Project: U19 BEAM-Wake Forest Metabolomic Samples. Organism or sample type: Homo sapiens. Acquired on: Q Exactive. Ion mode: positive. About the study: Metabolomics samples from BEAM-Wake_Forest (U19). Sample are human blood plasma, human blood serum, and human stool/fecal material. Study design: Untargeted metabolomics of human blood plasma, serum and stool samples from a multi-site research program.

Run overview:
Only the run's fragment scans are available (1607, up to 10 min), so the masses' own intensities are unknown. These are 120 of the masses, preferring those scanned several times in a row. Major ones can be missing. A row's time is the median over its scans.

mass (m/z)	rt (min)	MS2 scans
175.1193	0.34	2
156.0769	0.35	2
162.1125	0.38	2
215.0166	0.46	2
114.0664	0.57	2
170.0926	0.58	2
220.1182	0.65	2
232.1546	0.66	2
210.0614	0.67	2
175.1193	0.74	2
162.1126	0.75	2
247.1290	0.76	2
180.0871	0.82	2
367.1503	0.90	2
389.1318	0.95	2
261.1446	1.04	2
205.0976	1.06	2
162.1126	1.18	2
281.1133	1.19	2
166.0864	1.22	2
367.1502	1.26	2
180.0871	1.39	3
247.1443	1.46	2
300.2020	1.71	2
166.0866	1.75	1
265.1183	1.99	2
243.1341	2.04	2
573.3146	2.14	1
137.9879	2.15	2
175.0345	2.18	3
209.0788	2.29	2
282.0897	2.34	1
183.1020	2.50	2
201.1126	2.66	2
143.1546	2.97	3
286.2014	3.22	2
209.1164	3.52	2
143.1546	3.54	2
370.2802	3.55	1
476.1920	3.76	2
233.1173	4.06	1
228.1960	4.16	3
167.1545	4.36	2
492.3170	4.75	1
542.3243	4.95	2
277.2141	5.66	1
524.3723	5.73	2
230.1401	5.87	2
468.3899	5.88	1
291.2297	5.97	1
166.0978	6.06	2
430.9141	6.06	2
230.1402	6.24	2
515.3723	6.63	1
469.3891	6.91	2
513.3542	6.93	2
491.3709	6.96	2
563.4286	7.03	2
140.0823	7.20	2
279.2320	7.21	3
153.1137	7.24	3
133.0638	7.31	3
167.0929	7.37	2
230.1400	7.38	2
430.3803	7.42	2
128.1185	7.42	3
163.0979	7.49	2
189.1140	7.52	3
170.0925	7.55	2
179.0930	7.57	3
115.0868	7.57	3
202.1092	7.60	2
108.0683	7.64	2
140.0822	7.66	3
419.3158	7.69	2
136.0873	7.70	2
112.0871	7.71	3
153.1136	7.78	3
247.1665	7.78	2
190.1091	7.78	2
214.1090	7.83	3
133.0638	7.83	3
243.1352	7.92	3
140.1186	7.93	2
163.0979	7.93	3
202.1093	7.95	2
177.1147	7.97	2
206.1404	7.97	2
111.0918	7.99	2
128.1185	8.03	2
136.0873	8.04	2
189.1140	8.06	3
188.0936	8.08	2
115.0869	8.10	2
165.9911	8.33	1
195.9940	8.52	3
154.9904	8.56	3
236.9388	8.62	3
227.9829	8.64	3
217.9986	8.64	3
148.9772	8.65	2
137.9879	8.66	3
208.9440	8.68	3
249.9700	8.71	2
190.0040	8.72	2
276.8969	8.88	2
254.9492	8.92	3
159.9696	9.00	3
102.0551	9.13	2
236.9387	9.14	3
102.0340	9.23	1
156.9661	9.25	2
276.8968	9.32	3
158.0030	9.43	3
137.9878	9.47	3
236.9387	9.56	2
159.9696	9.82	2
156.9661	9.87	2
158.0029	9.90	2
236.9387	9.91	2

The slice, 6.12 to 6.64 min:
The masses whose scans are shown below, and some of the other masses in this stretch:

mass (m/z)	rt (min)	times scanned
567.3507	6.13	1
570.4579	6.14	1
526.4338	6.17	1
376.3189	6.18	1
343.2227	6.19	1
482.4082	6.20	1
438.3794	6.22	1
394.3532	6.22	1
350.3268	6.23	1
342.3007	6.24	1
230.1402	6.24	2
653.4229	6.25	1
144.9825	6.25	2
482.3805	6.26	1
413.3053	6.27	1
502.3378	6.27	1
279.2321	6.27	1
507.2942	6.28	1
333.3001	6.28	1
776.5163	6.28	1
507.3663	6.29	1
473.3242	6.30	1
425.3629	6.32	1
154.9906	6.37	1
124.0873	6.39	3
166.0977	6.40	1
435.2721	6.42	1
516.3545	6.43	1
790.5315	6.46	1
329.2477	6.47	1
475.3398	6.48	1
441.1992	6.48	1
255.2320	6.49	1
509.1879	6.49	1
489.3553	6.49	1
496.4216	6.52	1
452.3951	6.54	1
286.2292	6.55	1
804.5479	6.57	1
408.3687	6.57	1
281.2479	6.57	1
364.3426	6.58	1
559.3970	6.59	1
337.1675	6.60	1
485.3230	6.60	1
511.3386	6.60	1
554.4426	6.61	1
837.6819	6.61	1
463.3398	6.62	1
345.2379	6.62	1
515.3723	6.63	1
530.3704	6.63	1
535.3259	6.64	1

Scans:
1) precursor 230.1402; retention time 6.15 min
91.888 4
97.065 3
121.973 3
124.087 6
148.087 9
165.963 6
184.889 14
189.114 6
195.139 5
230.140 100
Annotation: Tentative composition C12H16N5+. A better scan would help confirm this.

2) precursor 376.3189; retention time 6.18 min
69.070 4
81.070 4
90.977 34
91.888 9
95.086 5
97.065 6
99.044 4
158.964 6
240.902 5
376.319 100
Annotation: Low-mass fragments fit 99.044 C5H7O2+, 97.065 C6H9O+, 95.086 C7H11+, 81.070 C6H9+, 69.070 C5H9+.

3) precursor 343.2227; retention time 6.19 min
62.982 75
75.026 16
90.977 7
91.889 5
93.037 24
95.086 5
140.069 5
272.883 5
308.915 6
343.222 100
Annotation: Low-mass fragments fit 95.086 C7H11+.

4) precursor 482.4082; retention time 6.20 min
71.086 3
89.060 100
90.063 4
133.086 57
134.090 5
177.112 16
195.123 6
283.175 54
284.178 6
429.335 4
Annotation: Low-mass fragments fit 133.086 C6H13O3+, 89.060 C4H9O2+. Often a marker: 133.086 (polyethylene glycol unit), 89.060 (polyethylene glycol unit); isomers are possible.

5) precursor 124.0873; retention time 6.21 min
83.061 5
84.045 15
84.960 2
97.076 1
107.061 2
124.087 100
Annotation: The ion is C6H10N3+.

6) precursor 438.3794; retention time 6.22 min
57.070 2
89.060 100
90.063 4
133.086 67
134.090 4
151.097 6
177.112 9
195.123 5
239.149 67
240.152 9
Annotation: C23H52NO6+; most likely C23H48O6 as [M+NH4]+. No structure assigned.
Peak formulas, by exact mass: 239.149 C10H23O6+; 195.123 C8H19O5+; 151.097 C6H15O4+
Ranked candidates for C23H48O6 [M+NH4]+: 2-[2-[2-[2-(2-tridecoxyethoxy)ethoxy]ethoxy]ethoxy]ethanol, CCCCCCCCCCCCCOCCOCCOCCOCCOCCO: 20%; CCCCCCCCCCCC(C)OCCOCCOCCOCCOCCO (in silico): 11%; other: 69%

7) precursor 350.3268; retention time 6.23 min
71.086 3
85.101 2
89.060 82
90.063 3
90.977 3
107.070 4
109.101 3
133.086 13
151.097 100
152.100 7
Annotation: Tentatively 2-[2-(2-tridecoxyethoxy)ethoxy]ethanol, CCCCCCCCCCCCCOCCOCCOCCO or a related isomer (C19H40O4, [M+NH4]+).
Peak formulas, by exact mass: 151.097 C6H15O4+

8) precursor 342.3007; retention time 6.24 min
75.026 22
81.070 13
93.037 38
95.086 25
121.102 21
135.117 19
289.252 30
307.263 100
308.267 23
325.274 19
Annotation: Tentative composition C20H40NO3+. Another ion of the same compound would help confirm this.
Peak formulas, by exact mass: 325.274 C20H37O3+ (loss of NH3); 307.263 C20H35O2+ (loss of H2O + NH3); 289.252 C20H33O+ (loss of 2 H2O + NH3); 135.117 C10H15+; 121.102 C9H13+; 95.086 C7H11+; 81.070 C6H9+

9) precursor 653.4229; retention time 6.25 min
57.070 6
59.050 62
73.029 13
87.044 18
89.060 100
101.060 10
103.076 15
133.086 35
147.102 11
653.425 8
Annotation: Tentative formulas, best first: C31H61N2O12+, score 0.12. Low-mass fragments fit 147.102 C7H15O3+, 133.086 C6H13O3+, 103.076 C5H11O2+, 101.060 C5H9O2+, 89.060 C4H9O2+, 87.044 C4H7O2+, 73.029 C3H5O2+, 59.050 C3H7O+, 57.070 C4H9+. Often a marker: 133.086 (polyethylene glycol unit), 89.060 (polyethylene glycol unit); isomers are possible.

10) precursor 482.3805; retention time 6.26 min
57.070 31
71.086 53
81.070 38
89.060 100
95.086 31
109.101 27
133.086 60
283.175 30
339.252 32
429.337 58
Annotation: Low-mass fragments fit 133.086 C6H13O3+, 109.101 C8H13+, 95.086 C7H11+, 89.060 C4H9O2+, 81.070 C6H9+, 71.086 C5H11+, 57.070 C4H9+. Often a marker: 133.086 (polyethylene glycol unit), 89.060 (polyethylene glycol unit); isomers are possible.

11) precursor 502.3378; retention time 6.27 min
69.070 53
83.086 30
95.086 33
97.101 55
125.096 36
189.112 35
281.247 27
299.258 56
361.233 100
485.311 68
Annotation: C26H48NO8+; most likely C26H44O8 as [M+NH4]+. No structure assigned.
Peak formulas, by exact mass: 485.311 C26H45O8+ (loss of NH3); 299.258 C18H35O3+; 281.247 C18H33O2+; 189.112 C9H17O4+; 125.096 C8H13O+; 97.101 C7H13+; 95.086 C7H11+; 83.086 C6H11+; 69.070 C5H9+

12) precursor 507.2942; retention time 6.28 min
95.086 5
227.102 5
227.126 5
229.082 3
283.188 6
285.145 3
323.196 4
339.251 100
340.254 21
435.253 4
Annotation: Elutes with scan 11, and the two masses fit one molecule, C26H44O8, as [M+NH4]+ there and [M+Na]+ here. So this ion is probably C26H44NaO8+.
Peak formulas, by exact mass: 339.251 C18H36NaO4+; 283.188 C14H28NaO4+; 227.126 C10H20NaO4+; 95.086 C7H11+

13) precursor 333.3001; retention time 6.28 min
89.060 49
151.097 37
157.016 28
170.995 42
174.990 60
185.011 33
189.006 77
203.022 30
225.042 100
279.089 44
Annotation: Tentative composition C19H41O4+. Much of the strong signal is not assigned to this ion.

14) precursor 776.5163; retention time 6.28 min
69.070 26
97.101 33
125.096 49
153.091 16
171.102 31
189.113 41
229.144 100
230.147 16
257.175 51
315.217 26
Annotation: C40H74NO13+; most likely C40H70O13 as [M+NH4]+. No structure assigned.
Peak formulas, by exact mass: 315.217 C17H31O5+; 257.175 C14H25O4+; 229.144 C12H21O4+; 189.113 C9H17O4+; 171.102 C9H15O3+; 153.091 C9H13O2+; 125.096 C8H13O+; 97.101 C7H13+; 69.070 C5H9+

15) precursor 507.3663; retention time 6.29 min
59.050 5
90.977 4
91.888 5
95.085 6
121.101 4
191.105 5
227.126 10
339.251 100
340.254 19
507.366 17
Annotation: Low-mass fragments fit 95.085 C7H11+, 59.050 C3H7O+.

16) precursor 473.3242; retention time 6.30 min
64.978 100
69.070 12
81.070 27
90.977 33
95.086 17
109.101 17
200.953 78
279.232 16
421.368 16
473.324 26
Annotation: Tentative composition C24H50KO6+. Another ion of the same compound would help confirm this.

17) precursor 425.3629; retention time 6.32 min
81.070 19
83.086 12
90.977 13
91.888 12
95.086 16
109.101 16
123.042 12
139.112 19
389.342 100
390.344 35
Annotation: A weak lead: FA 26:2;O2, C26H48O4, [M+H]+.
Peak formulas, by exact mass: 389.342 C26H45O2+ (loss of 2 H2O); 139.112 C9H15O+; 109.101 C8H13+; 95.086 C7H11+; 83.086 C6H11+; 81.070 C6H9+

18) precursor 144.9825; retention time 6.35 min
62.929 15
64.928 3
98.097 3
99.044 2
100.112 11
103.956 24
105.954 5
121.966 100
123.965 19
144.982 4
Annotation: Reads as inorganic or metal-containing ion.

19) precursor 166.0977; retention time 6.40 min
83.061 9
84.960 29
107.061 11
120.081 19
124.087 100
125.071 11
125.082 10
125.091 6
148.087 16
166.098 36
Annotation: C8H12N3O+; most likely C8H11N3O as [M+H]+. No structure assigned.
Peak formulas, by exact mass: 166.098 precursor; 148.087 C8H10N3+ (loss of H2O); 125.071 C6H9N2O+ (loss of C2H3N); 124.087 C6H10N3+ (loss of C2H2O); 107.061 C6H7N2+ (loss of C2H5NO); 83.061 C4H7N2+ (loss of C4H5NO)

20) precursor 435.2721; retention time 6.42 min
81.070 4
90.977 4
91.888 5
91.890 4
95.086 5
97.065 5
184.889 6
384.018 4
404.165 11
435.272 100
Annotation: The ion is C23H40NaO6+. Another ion of the same compound would help confirm this.

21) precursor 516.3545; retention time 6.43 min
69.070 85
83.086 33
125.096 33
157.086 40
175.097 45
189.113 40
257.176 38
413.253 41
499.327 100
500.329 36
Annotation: Tentative composition C27H50NO8+.
Peak formulas, by exact mass: 499.327 C27H47O8+ (loss of NH3); 413.253 C22H37O7+; 257.176 C14H25O4+; 189.113 C9H17O4+; 175.097 C8H15O4+; 157.086 C8H13O3+; 125.096 C8H13O+; 83.086 C6H11+; 69.070 C5H9+

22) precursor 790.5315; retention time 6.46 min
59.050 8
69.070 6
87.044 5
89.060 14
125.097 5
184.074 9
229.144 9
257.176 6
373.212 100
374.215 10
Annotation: Tentative composition C41H76NO13+. A better scan would help confirm this.

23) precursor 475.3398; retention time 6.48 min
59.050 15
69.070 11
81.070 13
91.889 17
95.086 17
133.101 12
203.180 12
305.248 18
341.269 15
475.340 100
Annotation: Tentative composition C27H48NaO5+. Another ion of the same compound would help confirm this.
Peak formulas, by exact mass: 475.340 precursor; 341.269 C20H37O4+; 305.248 C20H33O2+; 203.180 C15H23+; 133.101 C10H13+; 95.086 C7H11+; 81.070 C6H9+; 69.070 C5H9+; 59.050 C3H7O+

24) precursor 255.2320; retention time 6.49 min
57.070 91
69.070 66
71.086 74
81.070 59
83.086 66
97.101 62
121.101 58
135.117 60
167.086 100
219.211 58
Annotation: The ion is C16H31O2+.
Peak formulas, by exact mass: 219.211 C16H27+ (loss of 2 H2O); 135.117 C10H15+; 121.101 C9H13+; 97.101 C7H13+; 83.086 C6H11+; 81.070 C6H9+; 71.086 C5H11+; 69.070 C5H9+; 57.070 C4H9+

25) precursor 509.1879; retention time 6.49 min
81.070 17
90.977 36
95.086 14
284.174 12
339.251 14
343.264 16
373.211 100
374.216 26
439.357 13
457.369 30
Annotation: Low-mass fragments fit 95.086 C7H11+, 81.070 C6H9+.

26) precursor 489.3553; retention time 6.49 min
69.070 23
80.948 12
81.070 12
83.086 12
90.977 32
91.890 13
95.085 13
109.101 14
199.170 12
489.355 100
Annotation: Tentative composition C28H50NaO5+. Another ion of the same compound would help confirm this.

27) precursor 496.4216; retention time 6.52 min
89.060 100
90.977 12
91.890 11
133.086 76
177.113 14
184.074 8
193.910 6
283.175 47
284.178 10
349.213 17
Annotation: C26H58NO7+; most likely C26H54O7 as [M+NH4]+. No structure assigned.
Peak formulas, by exact mass: 283.175 C12H27O7+

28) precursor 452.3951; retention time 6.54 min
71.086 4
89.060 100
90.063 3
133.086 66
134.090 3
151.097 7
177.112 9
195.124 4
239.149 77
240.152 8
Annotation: Likely CCCCCCCCCCCCCCOCCOCCOCCOCCOCCO or a close isomer (C24H50O6, [M+NH4]+). Class: Organooxygen compounds.
Peak formulas, by exact mass: 239.149 C10H23O6+; 195.124 C8H19O5+; 151.097 C6H15O4+

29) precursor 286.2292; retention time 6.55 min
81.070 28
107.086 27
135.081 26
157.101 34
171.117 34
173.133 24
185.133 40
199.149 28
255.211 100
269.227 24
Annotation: Low-mass fragments fit 173.133 C13H17+, 171.117 C13H15+, 157.101 C12H13+, 107.086 C8H11+, 81.070 C6H9+.

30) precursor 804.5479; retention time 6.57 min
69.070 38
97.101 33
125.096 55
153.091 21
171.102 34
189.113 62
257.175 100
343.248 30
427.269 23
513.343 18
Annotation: C42H78NO13+; most likely C42H74O13 as [M+NH4]+. No structure assigned.
Peak formulas, by exact mass: 513.343 C28H49O8+; 427.269 C23H39O7+; 343.248 C19H35O5+; 257.175 C14H25O4+; 189.113 C9H17O4+; 171.102 C9H15O3+; 153.091 C9H13O2+; 125.096 C8H13O+; 97.101 C7H13+; 69.070 C5H9+

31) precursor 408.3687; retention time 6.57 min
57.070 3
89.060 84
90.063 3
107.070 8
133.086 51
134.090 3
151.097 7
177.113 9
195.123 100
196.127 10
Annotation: Tentatively 2-[2-[2-(2-tetradecoxyethoxy)ethoxy]ethoxy]ethanol, CCCCCCCCCCCCCCOCCOCCOCCOCCO or a related isomer (C22H46O5, [M+NH4]+).
Peak formulas, by exact mass: 195.123 C8H19O5+; 151.097 C6H15O4+; 107.070 C4H11O3+

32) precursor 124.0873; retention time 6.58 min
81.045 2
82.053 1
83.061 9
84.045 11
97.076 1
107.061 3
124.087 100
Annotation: The ion is C6H10N3+.
Peak formulas, by exact mass: 124.087 precursor; 107.061 C6H7N2+ (loss of NH3); 97.076 C5H9N2+ (loss of HCN); 83.061 C4H7N2+ (loss of C2H3N); 81.045 C4H5N2+ (loss of C2H5N)

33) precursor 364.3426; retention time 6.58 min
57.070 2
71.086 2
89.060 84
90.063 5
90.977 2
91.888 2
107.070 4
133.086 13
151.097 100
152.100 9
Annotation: Tentatively 2-[2-(2-tetradecoxyethoxy)ethoxy]ethanol, CCCCCCCCCCCCCCOCCOCCOCCO or a related isomer (C20H42O4, [M+NH4]+).
Peak formulas, by exact mass: 151.097 C6H15O4+; 107.070 C4H11O3+

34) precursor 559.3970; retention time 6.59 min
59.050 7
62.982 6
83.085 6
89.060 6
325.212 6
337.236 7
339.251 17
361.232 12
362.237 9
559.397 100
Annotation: Tentative composition C32H56NaO6+.
Peak formulas, by exact mass: 559.397 precursor; 339.251 C18H36NaO4+; 337.236 C18H34NaO4+; 83.085 C6H11+; 59.050 C3H7O+

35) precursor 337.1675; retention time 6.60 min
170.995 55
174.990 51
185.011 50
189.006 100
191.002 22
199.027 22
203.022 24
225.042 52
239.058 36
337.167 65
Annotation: Reads as metal adduct ion.

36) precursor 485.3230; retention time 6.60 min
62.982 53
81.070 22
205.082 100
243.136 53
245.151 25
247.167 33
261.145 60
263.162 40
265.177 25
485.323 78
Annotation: Low-mass fragments fit 81.070 C6H9+.

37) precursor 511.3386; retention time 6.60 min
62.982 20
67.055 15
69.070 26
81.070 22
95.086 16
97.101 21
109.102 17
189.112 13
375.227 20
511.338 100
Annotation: Tentative formulas, best first: C27H47N2O7+, score 0.61. If right, neutral C27H46N2O7, [M+H]+. Assuming C27H47N2O7+: fragment formulas: 189.112 C9H17O4+, 109.102 C8H13+, 97.101 C7H13+, 95.086 C7H11+, 81.070 C6H9+, 69.070 C5H9+, 67.055 C5H7+.

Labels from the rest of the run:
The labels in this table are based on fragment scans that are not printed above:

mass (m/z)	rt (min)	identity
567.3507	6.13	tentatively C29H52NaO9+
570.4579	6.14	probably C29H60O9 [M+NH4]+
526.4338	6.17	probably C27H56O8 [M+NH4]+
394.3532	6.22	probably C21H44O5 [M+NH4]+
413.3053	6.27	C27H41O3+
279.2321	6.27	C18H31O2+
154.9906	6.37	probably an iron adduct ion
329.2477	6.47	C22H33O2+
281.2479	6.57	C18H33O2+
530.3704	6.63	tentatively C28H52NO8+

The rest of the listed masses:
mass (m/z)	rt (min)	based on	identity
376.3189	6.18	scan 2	unknown
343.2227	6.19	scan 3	unknown
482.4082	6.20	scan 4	unknown
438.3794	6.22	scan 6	probably C23H48O6 [M+NH4]+
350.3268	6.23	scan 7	tentatively 2-[2-(2-tridecoxyethoxy)ethoxy]ethanol or an isomer, C19H40O4 [M+NH4]+, usually a lab contaminant
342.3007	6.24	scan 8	tentatively C20H40NO3+
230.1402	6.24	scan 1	tentatively C12H16N5+
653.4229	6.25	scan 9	unknown
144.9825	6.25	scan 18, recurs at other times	probably an inorganic or metal-containing ion (perhaps background, or a peak's tail)
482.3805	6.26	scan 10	unknown
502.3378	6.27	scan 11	probably C26H44O8 [M+NH4]+
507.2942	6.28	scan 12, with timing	probably [M+Na]+ of the molecule that gives 502.3378 (C26H44O8)
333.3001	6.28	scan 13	tentatively C19H41O4+ (the spectrum may be mixed)
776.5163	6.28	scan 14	probably C40H70O13 [M+NH4]+
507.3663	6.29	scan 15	unknown
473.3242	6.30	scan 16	tentatively C24H50KO6+
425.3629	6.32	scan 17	tentatively FA 26:2;O2, C26H48O4 [M+H]+
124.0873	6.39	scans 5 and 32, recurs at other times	probably C6H10N3+ (perhaps background, or a peak's tail)
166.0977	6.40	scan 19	probably C8H11N3O [M+H]+
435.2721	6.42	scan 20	probably C23H40NaO6+
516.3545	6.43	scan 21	tentatively C27H50NO8+
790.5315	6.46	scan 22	tentatively C41H76NO13+
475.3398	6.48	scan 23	tentatively C27H48NaO5+
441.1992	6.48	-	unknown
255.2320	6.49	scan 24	C16H31O2+
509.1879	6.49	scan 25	unknown
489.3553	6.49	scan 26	tentatively C28H50NaO5+
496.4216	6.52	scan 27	probably C26H54O7 [M+NH4]+
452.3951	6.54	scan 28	likely CCCCCCCCCCCCCCOCCOCCOCCOCCOCCO or an isomer, C24H50O6 [M+NH4]+, usually a lab contaminant
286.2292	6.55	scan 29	unknown
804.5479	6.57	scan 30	probably C42H74O13 [M+NH4]+
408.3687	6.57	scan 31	tentatively 2-[2-[2-(2-tetradecoxyethoxy)ethoxy]ethoxy]ethanol or an isomer, C22H46O5 [M+NH4]+, usually a lab contaminant
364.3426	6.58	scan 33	tentatively 2-[2-(2-tetradecoxyethoxy)ethoxy]ethanol or an isomer, C20H42O4 [M+NH4]+, usually a lab contaminant
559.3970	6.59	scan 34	tentatively C32H56NaO6+
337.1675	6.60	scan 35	probably a metal adduct ion
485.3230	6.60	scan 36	unknown
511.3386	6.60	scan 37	unknown
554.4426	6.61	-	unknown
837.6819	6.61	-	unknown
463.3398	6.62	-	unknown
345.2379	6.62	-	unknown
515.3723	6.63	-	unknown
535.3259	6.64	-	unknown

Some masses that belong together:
- At 6.27 min, 2 masses probably come from one molecule, C26H44O8: 502.3378 [M+NH4]+ and 507.2942 [M+Na]+.